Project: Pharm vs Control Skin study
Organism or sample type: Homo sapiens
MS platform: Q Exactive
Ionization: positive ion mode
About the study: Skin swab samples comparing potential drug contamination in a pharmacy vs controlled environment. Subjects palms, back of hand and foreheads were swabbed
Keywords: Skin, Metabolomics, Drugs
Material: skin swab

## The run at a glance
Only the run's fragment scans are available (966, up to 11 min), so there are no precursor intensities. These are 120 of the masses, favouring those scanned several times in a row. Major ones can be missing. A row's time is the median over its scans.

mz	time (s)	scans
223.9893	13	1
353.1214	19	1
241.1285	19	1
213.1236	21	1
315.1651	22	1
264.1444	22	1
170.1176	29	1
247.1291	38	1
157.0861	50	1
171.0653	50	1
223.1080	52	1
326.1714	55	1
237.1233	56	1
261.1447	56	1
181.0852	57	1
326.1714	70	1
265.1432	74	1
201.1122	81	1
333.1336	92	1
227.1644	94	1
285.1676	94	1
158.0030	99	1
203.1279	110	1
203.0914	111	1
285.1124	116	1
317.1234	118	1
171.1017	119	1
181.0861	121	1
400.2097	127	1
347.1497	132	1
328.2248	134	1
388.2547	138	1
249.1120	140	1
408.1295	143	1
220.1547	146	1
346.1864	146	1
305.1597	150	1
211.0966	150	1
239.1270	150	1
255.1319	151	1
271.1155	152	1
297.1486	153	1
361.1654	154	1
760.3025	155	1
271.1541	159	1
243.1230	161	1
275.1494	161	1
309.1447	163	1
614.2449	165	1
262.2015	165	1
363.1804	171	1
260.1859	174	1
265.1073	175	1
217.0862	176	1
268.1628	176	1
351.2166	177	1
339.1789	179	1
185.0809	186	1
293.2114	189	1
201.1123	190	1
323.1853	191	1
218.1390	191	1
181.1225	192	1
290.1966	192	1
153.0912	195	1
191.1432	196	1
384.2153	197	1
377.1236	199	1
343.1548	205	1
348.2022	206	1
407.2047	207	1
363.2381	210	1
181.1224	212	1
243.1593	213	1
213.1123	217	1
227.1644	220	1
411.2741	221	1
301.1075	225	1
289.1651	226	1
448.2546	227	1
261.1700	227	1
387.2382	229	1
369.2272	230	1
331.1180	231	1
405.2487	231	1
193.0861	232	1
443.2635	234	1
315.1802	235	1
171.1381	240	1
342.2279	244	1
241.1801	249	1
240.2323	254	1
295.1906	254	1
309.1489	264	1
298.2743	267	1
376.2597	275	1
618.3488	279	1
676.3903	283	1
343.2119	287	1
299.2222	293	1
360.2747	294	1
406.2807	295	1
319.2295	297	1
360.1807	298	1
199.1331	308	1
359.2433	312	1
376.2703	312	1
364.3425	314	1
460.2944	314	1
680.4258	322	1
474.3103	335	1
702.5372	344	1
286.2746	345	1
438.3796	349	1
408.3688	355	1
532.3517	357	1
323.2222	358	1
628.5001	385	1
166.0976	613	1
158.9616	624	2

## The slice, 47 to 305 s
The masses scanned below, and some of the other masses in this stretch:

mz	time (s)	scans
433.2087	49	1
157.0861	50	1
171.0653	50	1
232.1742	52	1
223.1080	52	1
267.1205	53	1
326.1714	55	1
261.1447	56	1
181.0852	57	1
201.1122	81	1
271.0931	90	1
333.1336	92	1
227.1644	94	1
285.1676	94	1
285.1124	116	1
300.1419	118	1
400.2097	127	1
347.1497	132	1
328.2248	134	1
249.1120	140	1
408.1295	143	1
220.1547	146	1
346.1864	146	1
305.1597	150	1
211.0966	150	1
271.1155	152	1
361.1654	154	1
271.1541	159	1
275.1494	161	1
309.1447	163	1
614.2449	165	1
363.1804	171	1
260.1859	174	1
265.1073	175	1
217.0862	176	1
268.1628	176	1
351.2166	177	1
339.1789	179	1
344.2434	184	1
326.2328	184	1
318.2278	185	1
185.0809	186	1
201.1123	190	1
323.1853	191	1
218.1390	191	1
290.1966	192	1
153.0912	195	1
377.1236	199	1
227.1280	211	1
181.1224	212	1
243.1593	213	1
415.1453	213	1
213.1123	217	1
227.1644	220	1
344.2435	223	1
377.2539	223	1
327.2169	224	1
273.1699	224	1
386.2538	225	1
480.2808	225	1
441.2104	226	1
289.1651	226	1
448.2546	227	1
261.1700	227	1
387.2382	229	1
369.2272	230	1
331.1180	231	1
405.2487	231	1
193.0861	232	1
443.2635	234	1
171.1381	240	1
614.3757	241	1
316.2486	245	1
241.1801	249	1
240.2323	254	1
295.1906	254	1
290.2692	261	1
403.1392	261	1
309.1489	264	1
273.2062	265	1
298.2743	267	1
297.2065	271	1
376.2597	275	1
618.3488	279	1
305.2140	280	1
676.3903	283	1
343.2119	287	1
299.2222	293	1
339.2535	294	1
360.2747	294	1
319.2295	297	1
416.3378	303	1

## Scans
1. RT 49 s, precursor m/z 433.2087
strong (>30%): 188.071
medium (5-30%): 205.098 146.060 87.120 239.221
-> Tentatively Ala-Lys-AMCA, Cc1c(CC(=O)NCCCCC(NC(=O)C(C)N)C(=O)O)c(=O)oc2cc(N)ccc12 or a related isomer (C21H28N4O6, [M+H]+). (p = 0.51).
Structure candidates for C21H28N4O6 [M+H]+, most likely first: 12% Ala-Lys-AMCA, Cc1c(CC(=O)NCCCCC(NC(=O)C(C)N)C(=O)O)c(=O)oc2cc(N)ccc12; 88% not listed
Assigned peaks: 146.060 = C9H8NO+; 188.071 = C11H10NO2+; 205.098 = C11H13N2O2+

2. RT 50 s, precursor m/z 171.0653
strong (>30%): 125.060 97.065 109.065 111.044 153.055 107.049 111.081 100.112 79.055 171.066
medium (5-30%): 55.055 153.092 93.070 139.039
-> Likely formula C8H10O4 ([M+H]+, ion C8H11O4+). (p = 0.77).
Structure candidates for C8H10O4 [M+H]+, most likely first: 7% 3,4-dihydroxyphenylglycol, OCC(O)c1ccc(O)c(O)c1; 3% 1,6-dihydroxy-2-methylcyclohexa-2,4-dienecarboxylic acid, CC1=CC=CC(O)C1(O)C(=O)O; 90% not listed
Assigned peaks: 55.055 = C4H7+; 79.055 = C6H7+ (C2H4O4 lost); 93.070 = C7H9+ (CH2O4 lost); 97.065 = C6H9O+ (C2H2O3 lost); 107.049 = C7H7O+ (CH2O2 + H2O lost); 109.065 = C7H9O+ (CH2O3 lost); 111.044 = C6H7O2+ (C2H4O2 lost); 125.060 = C7H9O2+ (CH2O2 lost); 139.039 = C7H7O3+ (CH4O lost); 153.055 = C8H9O3+ (H2O lost); 171.066 = precursor

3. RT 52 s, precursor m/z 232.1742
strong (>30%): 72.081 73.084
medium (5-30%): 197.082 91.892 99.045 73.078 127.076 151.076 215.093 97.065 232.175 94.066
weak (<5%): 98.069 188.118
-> Likely formula C11H22N2O3 ([M+H]+, ion C11H23N2O3+). What was isolated is the M+1 isotope of that ion. (p = 0.92)

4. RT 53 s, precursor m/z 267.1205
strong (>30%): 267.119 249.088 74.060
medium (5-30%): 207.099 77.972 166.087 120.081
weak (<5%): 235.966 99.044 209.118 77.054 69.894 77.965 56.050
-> Precursor loses C2H4O2 to 207.099. Small ions: 120.081 C8H10N+, 99.044 C5H7O2+, 74.060 C3H8NO+, 56.050 C3H6N+. Commonly read as 120.081 (phenylalanine immonium), though other structures fit.

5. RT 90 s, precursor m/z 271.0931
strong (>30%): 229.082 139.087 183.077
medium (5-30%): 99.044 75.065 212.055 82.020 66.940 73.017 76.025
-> Likely formula C11H14N2O6 ([M+H]+, ion C11H15N2O6+). (p = 0.86). Class: Carboxylic acids and derivatives.
Assigned peaks: 99.044 = C5H7O2+; 139.087 = C7H11N2O+; 183.077 = C8H11N2O3+ (C3H4O3 lost); 212.055 = C9H10NO5+ (C2H5NO lost); 229.082 = C9H13N2O5+ (C2H2O lost)

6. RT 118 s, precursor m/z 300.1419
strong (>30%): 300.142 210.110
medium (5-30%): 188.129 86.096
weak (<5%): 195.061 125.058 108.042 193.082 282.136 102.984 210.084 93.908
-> Formula candidates: C12H23NNaO6+, score 0.14. Small ions: 86.096 C5H12N+. Commonly read as 86.096 (leucine or isoleucine immonium), though other structures fit.

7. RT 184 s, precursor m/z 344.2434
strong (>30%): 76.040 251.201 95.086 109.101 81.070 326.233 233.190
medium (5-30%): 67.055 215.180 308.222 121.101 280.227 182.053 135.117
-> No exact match. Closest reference: a known compound, O=C(O)CCCCCCCCCCC(=O)CCCCC(=O)O ([M+H]+ 315.2166), shifted by +29.0265 (+CH3N). Ion C18H34NO5+, neutral C18H33NO5. The formula is firmer than the structure.
Assigned peaks: 67.055 = C5H7+; 81.070 = C6H9+; 95.086 = C7H11+; 109.101 = C8H13+; 121.101 = C9H13+; 135.117 = C10H15+; 215.180 = C16H23+; 233.190 = C16H25O+; 251.201 = C16H27O2+ (C2H7NO3 lost); 280.227 = C17H30NO2+ (CH2O2 + H2O lost); 308.222 = C18H30NO3+ (2 H2O lost); 326.233 = C18H32NO4+ (H2O lost)

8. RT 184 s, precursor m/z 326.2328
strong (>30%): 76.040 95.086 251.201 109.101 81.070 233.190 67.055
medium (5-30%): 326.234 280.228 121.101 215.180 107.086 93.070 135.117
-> Appears at about the same time as scan 7, and the two masses fit one molecule, C18H33NO5, as [M+H]+ there and [M+H-H2O]+ here. That would make the ion C18H32NO4+.
Assigned peaks: 67.055 = C5H7+; 76.040 = C2H6NO2+; 81.070 = C6H9+; 93.070 = C7H9+; 95.086 = C7H11+; 107.086 = C8H11+; 109.101 = C8H13+; 121.101 = C9H13+; 135.117 = C10H15+; 215.180 = C16H23+; 233.190 = C16H25O+ (C2H7NO3 lost); 251.201 = C16H27O2+ (C2H5NO2 lost); 280.228 = C17H30NO2+ (CH2O2 lost); 326.234 = precursor

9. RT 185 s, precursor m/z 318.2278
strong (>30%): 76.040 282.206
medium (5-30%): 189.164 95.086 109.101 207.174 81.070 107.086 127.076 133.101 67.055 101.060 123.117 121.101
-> Likely formula C16H31NO5 ([M+H]+, ion C16H32NO5+). (p = 0.85). Class: Carboxylic acids and derivatives.
Assigned peaks: 67.055 = C5H7+; 76.040 = C2H6NO2+; 81.070 = C6H9+; 95.086 = C7H11+; 101.060 = C5H9O2+; 107.086 = C8H11+; 109.101 = C8H13+; 121.101 = C9H13+; 123.117 = C9H15+; 127.076 = C7H11O2+; 133.101 = C10H13+; 189.164 = C14H21+; 207.174 = C14H23O+; 282.206 = C16H28NO3+ (2 H2O lost)

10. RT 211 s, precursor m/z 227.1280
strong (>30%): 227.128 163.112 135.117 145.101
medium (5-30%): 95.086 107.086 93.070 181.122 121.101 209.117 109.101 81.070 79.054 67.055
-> Level 3: related to the [M+H]+ ion of Dodecanedioic acid, O=C(O)CCCCCCCCCCC(=O)O, with -H4 (-4.0313 Da). Likely C12H18O4, observed as [M+H]+. The scaffold is a hypothesis.
Assigned peaks: 67.055 = C5H7+; 79.054 = C6H7+; 81.070 = C6H9+; 93.070 = C7H9+; 95.086 = C7H11+; 107.086 = C8H11+; 109.101 = C8H13+; 121.101 = C9H13+; 135.117 = C10H15+ (C2H4O4 lost); 145.101 = C11H13+; 163.112 = C11H15O+ (CH2O2 + H2O lost); 181.122 = C11H17O2+ (CH2O2 lost); 209.117 = C12H17O3+ (H2O lost); 227.128 = precursor

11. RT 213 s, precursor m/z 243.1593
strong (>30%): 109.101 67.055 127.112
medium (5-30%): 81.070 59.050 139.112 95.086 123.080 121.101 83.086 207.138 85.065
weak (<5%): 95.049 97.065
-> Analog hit: FA 9:2 | [M+H]+ | delta +88.0524 | +C4H8O2. So [M+H]+ of C13H22O4. Treat the relationship as a lead only.
Assigned peaks: 59.050 = C3H7O+; 67.055 = C5H7+; 81.070 = C6H9+; 83.086 = C6H11+; 85.065 = C5H9O+; 95.049 = C6H7O+; 95.086 = C7H11+; 97.065 = C6H9O+; 109.101 = C8H13+; 207.138 = C13H19O2+ (2 H2O lost)

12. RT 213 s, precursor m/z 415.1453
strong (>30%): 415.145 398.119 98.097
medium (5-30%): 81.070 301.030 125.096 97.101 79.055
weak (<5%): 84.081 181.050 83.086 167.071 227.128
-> C17H20F6N2O3, [M+H]+: flecainide or an isomer (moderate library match). C(=O)(NCC1CCCCN1)c1cc(OCC(F)(F)F)ccc1OCC(F)(F)F.
Assigned peaks: 81.070 = C6H9+; 84.081 = C5H10N+; 98.097 = C6H12N+; 301.030 = C11H7F6O3+; 398.119 = C17H18F6NO3+ (NH3 lost); 415.145 = precursor

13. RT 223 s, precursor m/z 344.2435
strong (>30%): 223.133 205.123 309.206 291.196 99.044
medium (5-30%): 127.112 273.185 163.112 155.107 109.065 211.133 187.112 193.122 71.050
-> Likely formula C18H30O5 ([M+NH4]+, ion C18H34NO5+). (p = 0.91).
Assigned peaks: 71.050 = C4H7O+; 99.044 = C5H7O2+; 109.065 = C7H9O+; 127.112 = C8H15O+; 155.107 = C9H15O2+; 163.112 = C11H15O+; 187.112 = C13H15O+; 211.133 = C12H19O3+; 273.185 = C18H25O2+; 291.196 = C18H27O3+ (2 H2O + NH3 lost); 309.206 = C18H29O4+ (H2O + NH3 lost)

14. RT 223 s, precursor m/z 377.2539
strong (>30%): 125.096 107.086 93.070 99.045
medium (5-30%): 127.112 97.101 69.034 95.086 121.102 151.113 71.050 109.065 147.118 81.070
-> Tentative composition C19H37O7+.
Assigned peaks: 69.034 = C4H5O+; 71.050 = C4H7O+; 81.070 = C6H9+; 93.070 = C7H9+; 95.086 = C7H11+; 97.101 = C7H13+; 99.045 = C5H7O2+; 107.086 = C8H11+; 109.065 = C7H9O+; 121.102 = C9H13+; 125.096 = C8H13O+; 127.112 = C8H15O+; 147.118 = C11H15+; 151.113 = C10H15O+

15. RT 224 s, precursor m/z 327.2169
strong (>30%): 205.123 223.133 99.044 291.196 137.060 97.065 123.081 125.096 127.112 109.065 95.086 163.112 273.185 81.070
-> Elutes with scan 13, and together they fit one molecule, C18H30O5, as [M+NH4]+ there and [M+H]+ here. That would make the ion C18H31O5+.
Assigned peaks: 81.070 = C6H9+; 95.086 = C7H11+; 97.065 = C6H9O+; 99.044 = C5H7O2+; 109.065 = C7H9O+; 123.081 = C8H11O+; 125.096 = C8H13O+; 127.112 = C8H15O+; 137.060 = C8H9O2+; 163.112 = C11H15O+; 223.133 = C13H19O3+; 273.185 = C18H25O2+ (3 H2O lost); 291.196 = C18H27O3+ (2 H2O lost)

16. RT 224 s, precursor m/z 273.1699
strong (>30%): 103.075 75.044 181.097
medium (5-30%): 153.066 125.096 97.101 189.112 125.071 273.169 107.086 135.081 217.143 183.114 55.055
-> Likely formula C14H24O5 ([M+H]+, ion C14H25O5+). A better scan would help confirm this. (p = 0.76).
Assigned peaks: 55.055 = C4H7+; 75.044 = C3H7O2+; 97.101 = C7H13+; 103.075 = C5H11O2+; 107.086 = C8H11+; 125.096 = C8H13O+; 135.081 = C9H11O+; 189.112 = C9H17O4+ (C5H8O lost); 217.143 = C11H21O4+ (C3H4O lost); 273.169 = precursor

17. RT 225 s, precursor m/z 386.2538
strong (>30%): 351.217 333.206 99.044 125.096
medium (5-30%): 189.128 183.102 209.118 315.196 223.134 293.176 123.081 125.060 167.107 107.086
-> Tentative composition C20H36NO6+. (p = 0.85).
Assigned peaks: 99.044 = C5H7O2+; 107.086 = C8H11+; 123.081 = C8H11O+; 125.060 = C7H9O2+; 125.096 = C8H13O+; 167.107 = C10H15O2+; 183.102 = C10H15O3+; 189.128 = C13H17O+; 209.118 = C12H17O3+; 223.134 = C13H19O3+; 293.176 = C17H25O4+; 315.196 = C20H27O3+; 333.206 = C20H29O4+ (2 H2O + NH3 lost); 351.217 = C20H31O5+ (H2O + NH3 lost)

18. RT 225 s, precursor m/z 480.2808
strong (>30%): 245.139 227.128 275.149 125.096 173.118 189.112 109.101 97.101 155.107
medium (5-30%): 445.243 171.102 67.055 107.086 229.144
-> Tentative composition C22H42NO10+.
Assigned peaks: 67.055 = C5H7+; 97.101 = C7H13+; 107.086 = C8H11+; 109.101 = C8H13+; 125.096 = C8H13O+; 155.107 = C9H15O2+; 171.102 = C9H15O3+; 173.118 = C9H17O3+; 189.112 = C9H17O4+; 227.128 = C12H19O4+; 229.144 = C12H21O4+; 245.139 = C12H21O5+; 275.149 = C13H23O6+; 445.243 = C22H37O9+ (H2O + NH3 lost)

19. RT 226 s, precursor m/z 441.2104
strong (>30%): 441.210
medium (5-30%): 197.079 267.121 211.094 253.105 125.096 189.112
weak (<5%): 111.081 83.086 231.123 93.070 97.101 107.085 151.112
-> Tentative composition C20H34NaO9+.
Assigned peaks: 83.086 = C6H11+; 93.070 = C7H9+; 97.101 = C7H13+; 107.085 = C8H11+; 111.081 = C7H11O+; 125.096 = C8H13O+; 151.112 = C10H15O+; 189.112 = C9H17O4+; 197.079 = C8H14NaO4+; 211.094 = C9H16NaO4+; 231.123 = C11H19O5+; 253.105 = C11H18NaO5+; 267.121 = C12H20NaO5+; 441.210 = precursor

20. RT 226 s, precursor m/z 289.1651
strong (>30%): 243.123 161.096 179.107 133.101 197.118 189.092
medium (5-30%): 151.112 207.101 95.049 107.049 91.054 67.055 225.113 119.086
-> Formula candidates: C14H25O6+, score 0.88. Top candidate: [M+H]+ of C14H24O6. Assuming C14H25O6+: fragment formulas: 243.123 C12H19O5+, 225.113 C12H17O4+, 207.101 C12H15O3+, 197.118 C11H17O3+, 189.092 C12H13O2+, 179.107 C11H15O2+, 161.096 C11H13O+, 151.112 C10H15O+, 133.101 C10H13+, 119.086 C9H11+, 107.049 C7H7O+, 95.049 C6H7O+, 91.054 C7H7+, 67.055 C5H7+. Precursor loses C2H6O to 243.123.

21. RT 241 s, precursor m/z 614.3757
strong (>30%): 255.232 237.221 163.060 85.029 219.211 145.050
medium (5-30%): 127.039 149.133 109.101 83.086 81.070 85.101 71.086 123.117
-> Likely formula C28H52O13 ([M+NH4]+, ion C28H56NO13+). (p = 0.94).
Assigned peaks: 71.086 = C5H11+; 81.070 = C6H9+; 83.086 = C6H11+; 85.029 = C4H5O2+; 85.101 = C6H13+; 109.101 = C8H13+; 123.117 = C9H15+; 127.039 = C6H7O3+; 145.050 = C6H9O4+; 149.133 = C11H17+; 163.060 = C6H11O5+; 219.211 = C16H27+; 237.221 = C16H29O+; 255.232 = C16H31O2+

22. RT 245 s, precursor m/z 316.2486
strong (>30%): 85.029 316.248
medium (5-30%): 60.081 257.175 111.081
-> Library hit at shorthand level: CAR 10:0 | C17H33NO4 | [M+H]+. Branching and the place of the chain on the backbone are not determined.
Assigned peaks: 60.081 = C3H10N+; 85.029 = C4H5O2+; 257.175 = C14H25O4+ (C3H9N lost); 316.248 = precursor

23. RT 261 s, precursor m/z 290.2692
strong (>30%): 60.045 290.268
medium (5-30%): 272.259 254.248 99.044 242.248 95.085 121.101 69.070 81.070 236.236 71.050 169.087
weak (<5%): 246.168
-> Likely formula C16H35NO3 ([M+H]+, ion C16H36NO3+). (p = 0.82).
Assigned peaks: 60.045 = C2H6NO+; 69.070 = C5H9+; 71.050 = C4H7O+; 81.070 = C6H9+; 95.085 = C7H11+; 99.044 = C5H7O2+; 121.101 = C9H13+; 242.248 = C15H32NO+ (CH4O2 lost); 254.248 = C16H32NO+ (2 H2O lost); 272.259 = C16H34NO2+ (H2O lost); 290.268 = precursor

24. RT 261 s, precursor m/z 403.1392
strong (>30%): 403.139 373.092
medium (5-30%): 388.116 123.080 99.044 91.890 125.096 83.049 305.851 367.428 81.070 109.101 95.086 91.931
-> Likely formula C21H22O8 ([M+H]+, ion C21H23O8+). (p = 0.98). Class: Flavonoids.
Structure candidates for C21H22O8 [M+H]+, most likely first: 36% Nobiletin, COc1ccc(-c2cc(=O)c3c(OC)c(OC)c(OC)c(OC)c3o2)cc1OC; 10% Hexamethylquercetagetin, COc1ccc(-c2oc3cc(OC)c(OC)c(OC)c3c(=O)c2OC)cc1OC; 4% COc1ccc(OC)c(-c2cc(=O)c3c(OC)c(OC)c(OC)c(OC)c3o2)c1; 50% not listed
Assigned peaks: 81.070 = C6H9+; 83.049 = C5H7O+; 95.086 = C7H11+; 99.044 = C5H7O2+; 109.101 = C8H13+; 123.080 = C8H11O+; 125.096 = C8H13O+; 373.092 = C19H17O8+ (C2H6 lost); 388.116 = C20H20O8+•; 403.139 = precursor

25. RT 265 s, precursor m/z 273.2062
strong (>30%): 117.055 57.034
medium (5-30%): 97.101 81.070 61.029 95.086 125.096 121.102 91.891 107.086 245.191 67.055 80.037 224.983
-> Likely formula C15H28O4 ([M+H]+, ion C15H29O4+). (p = 0.92).
Structure candidates for C15H28O4 [M+H]+, most likely first: 43% (2-nonyl-1,3-dioxolan-4-yl)methyl acetate, CCCCCCCCCC1OCC(COC(C)=O)O1; 57% not listed
Assigned peaks: 57.034 = C3H5O+; 61.029 = C2H5O2+; 67.055 = C5H7+; 81.070 = C6H9+; 95.086 = C7H11+; 97.101 = C7H13+; 107.086 = C8H11+; 117.055 = C5H9O3+; 121.102 = C9H13+; 125.096 = C8H13O+

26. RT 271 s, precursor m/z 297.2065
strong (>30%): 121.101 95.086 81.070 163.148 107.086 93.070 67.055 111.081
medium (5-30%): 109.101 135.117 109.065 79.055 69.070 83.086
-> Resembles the [M+H-H2O]+ spectrum of FA 13:1;O2 (m/z 227.1642); the precursor differs by +C4H6O. Ion formula C17H29O4+. The link is tentative.
Assigned peaks: 67.055 = C5H7+; 69.070 = C5H9+; 79.055 = C6H7+; 81.070 = C6H9+; 83.086 = C6H11+; 93.070 = C7H9+; 95.086 = C7H11+; 107.086 = C8H11+; 109.101 = C8H13+; 111.081 = C7H11O+; 121.101 = C9H13+; 135.117 = C10H15+; 163.148 = C12H19+

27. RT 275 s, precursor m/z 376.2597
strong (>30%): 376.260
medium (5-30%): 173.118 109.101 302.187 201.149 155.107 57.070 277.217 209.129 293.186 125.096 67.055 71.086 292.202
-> Likely formula C21H33N3O3 ([M+H]+, ion C21H34N3O3+). (p = 0.86).
Structure candidates for C21H33N3O3 [M+H]+, most likely first: 43% CC(C)(C)C(=O)Nc1cc(NC(=O)C(C)(C)C)cc(NC(=O)C(C)(C)C)c1; 3% CC(C)(C)C(=O)Nc1ccc(NC(=O)C(C)(C)C)c(NC(=O)C(C)(C)C)c1; 3% N-[3,5-bis(2-methylbutanoylamino)phenyl]-2-methylbutanamide, CCC(C)C(=O)Nc1cc(NC(=O)C(C)CC)cc(NC(=O)C(C)CC)c1; 51% not listed
Assigned peaks: 57.070 = C4H9+; 67.055 = C5H7+; 71.086 = C5H11+; 109.101 = C8H13+; 125.096 = C8H13O+; 155.107 = C9H15O2+; 173.118 = C9H17O3+; 201.149 = C11H21O3+; 209.129 = C11H17N2O2+; 277.217 = C18H29O2+ (C3H5N3O lost); 292.202 = C16H26N3O2+ (C5H8O lost); 293.186 = C16H25N2O3+ (C5H9N lost); 302.187 = C17H24N3O2+ (C4H10O lost); 376.260 = precursor

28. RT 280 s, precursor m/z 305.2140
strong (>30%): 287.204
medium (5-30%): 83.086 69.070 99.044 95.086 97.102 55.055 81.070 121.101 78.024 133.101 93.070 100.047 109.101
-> Likely formula C16H32O3S ([M+H]+, ion C16H33O3S+). (p = 0.94).
Assigned peaks: 55.055 = C4H7+; 69.070 = C5H9+; 81.070 = C6H9+; 83.086 = C6H11+; 93.070 = C7H9+; 95.086 = C7H11+; 97.102 = C7H13+; 99.044 = C5H7O2+; 109.101 = C8H13+; 121.101 = C9H13+; 133.101 = C10H13+; 287.204 = C16H31O2S+ (H2O lost)

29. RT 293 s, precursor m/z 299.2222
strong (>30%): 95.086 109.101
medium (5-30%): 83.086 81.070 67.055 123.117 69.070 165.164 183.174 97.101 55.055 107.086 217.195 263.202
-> Composition C17H31O4+; not identified further. (p = 0.99).
Assigned peaks: 55.055 = C4H7+; 67.055 = C5H7+; 69.070 = C5H9+; 81.070 = C6H9+; 83.086 = C6H11+; 95.086 = C7H11+; 97.101 = C7H13+; 107.086 = C8H11+; 109.101 = C8H13+; 123.117 = C9H15+; 165.164 = C12H21+; 183.174 = C12H23O+; 217.195 = C16H25+

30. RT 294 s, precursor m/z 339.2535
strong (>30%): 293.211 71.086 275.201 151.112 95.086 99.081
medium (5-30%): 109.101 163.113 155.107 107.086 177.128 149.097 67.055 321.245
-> Likely formula C20H34O4 ([M+H]+, ion C20H35O4+). (p = 0.79). Class: Fatty Acyls.
Assigned peaks: 67.055 = C5H7+; 71.086 = C5H11+; 95.086 = C7H11+; 99.081 = C6H11O+; 107.086 = C8H11+; 109.101 = C8H13+; 149.097 = C10H13O+; 151.112 = C10H15O+; 155.107 = C9H15O2+; 163.113 = C11H15O+; 177.128 = C12H17O+; 275.201 = C18H27O2+; 293.211 = C18H29O3+ (C2H6O lost)

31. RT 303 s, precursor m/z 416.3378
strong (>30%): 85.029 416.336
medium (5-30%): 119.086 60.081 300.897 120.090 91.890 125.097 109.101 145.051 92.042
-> Lipid: CAR 16:0;O (C23H45NO5, [M+H]+). Only the carbons, unsaturation and extra oxygens of the chain are known.
Assigned peaks: 60.081 = C3H10N+; 85.029 = C4H5O2+; 109.101 = C8H13+; 119.086 = C9H11+; 125.097 = C8H13O+; 416.336 = precursor

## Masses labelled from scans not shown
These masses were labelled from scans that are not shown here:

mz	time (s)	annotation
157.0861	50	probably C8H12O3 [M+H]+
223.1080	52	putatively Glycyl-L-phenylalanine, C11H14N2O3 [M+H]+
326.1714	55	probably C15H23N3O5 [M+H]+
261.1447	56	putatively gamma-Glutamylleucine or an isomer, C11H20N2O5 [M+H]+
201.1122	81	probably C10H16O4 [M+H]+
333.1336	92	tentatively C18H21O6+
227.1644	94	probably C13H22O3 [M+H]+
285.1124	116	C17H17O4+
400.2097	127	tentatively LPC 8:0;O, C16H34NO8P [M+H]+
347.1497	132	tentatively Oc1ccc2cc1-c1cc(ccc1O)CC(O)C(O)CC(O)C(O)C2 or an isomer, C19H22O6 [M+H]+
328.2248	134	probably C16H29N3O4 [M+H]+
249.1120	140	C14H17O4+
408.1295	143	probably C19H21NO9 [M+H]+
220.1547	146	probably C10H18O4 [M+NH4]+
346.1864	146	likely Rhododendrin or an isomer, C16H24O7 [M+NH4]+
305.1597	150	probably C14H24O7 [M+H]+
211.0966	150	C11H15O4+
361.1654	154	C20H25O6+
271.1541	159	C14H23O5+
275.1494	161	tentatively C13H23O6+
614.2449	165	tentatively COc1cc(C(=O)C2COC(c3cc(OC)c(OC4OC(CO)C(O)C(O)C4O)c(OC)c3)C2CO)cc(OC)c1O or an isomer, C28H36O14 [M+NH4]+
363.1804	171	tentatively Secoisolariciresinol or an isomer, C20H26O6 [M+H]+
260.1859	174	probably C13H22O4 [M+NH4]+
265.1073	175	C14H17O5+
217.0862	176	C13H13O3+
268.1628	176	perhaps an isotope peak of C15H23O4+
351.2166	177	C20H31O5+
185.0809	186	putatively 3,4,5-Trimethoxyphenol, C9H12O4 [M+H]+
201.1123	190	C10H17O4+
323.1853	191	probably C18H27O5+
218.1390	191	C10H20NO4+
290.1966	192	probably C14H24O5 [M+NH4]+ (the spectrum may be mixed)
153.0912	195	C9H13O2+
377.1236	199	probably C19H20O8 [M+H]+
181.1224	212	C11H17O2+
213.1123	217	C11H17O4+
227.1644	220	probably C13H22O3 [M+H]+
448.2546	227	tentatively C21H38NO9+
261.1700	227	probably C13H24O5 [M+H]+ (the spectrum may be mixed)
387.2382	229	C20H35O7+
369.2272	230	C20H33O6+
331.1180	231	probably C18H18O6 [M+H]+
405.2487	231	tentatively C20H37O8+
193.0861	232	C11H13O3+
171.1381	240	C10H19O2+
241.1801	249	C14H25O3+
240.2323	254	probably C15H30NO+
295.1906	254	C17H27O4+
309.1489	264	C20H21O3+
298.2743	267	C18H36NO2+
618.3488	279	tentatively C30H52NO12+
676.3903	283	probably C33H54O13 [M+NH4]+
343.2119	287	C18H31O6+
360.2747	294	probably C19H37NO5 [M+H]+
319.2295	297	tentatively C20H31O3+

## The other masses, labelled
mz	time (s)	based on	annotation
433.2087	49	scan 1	tentatively Ala-Lys-AMCA or an isomer, C21H28N4O6 [M+H]+
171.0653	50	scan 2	probably C8H10O4 [M+H]+
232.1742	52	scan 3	perhaps an isotope peak of C11H23N2O3+
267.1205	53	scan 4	unassigned
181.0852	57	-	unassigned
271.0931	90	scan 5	probably C11H14N2O6 [M+H]+
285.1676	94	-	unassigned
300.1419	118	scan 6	unassigned
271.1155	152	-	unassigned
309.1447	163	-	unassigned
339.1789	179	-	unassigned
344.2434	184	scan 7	probably C18H33NO5 [M+H]+
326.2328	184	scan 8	C18H32NO4+
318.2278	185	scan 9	probably C16H31NO5 [M+H]+
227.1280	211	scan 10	probably C12H18O4 [M+H]+
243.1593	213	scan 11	probably C13H22O4 [M+H]+
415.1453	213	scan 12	tentatively flecainide or an isomer, C17H20F6N2O3 [M+H]+
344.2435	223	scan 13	probably C18H30O5 [M+NH4]+
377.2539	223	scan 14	tentatively C19H37O7+
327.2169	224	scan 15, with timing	probably [M+H]+ of the molecule that gives 344.2435 (C18H30O5)
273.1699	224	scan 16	probably C14H24O5 [M+H]+
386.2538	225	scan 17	tentatively C20H36NO6+
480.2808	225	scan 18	tentatively C22H42NO10+
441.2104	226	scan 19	tentatively C20H34NaO9+
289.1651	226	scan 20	unassigned
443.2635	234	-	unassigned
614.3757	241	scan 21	probably C28H52O13 [M+NH4]+
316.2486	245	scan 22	putatively CAR 10:0, C17H33NO4 [M+H]+
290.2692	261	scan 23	probably C16H35NO3 [M+H]+
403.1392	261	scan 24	probably C21H22O8 [M+H]+
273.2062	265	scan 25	probably C15H28O4 [M+H]+
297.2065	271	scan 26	C17H29O4+
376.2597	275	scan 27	probably C21H33N3O3 [M+H]+
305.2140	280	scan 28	probably C16H32O3S [M+H]+
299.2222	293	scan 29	C17H31O4+
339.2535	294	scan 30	probably C20H34O4 [M+H]+
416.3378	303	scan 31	CAR 16:0;O, C23H45NO5 [M+H]+

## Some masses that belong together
- At 223 s, 2 masses probably come from one molecule, C18H30O5: 344.2435 [M+NH4]+ and 327.2169 [M+H]+.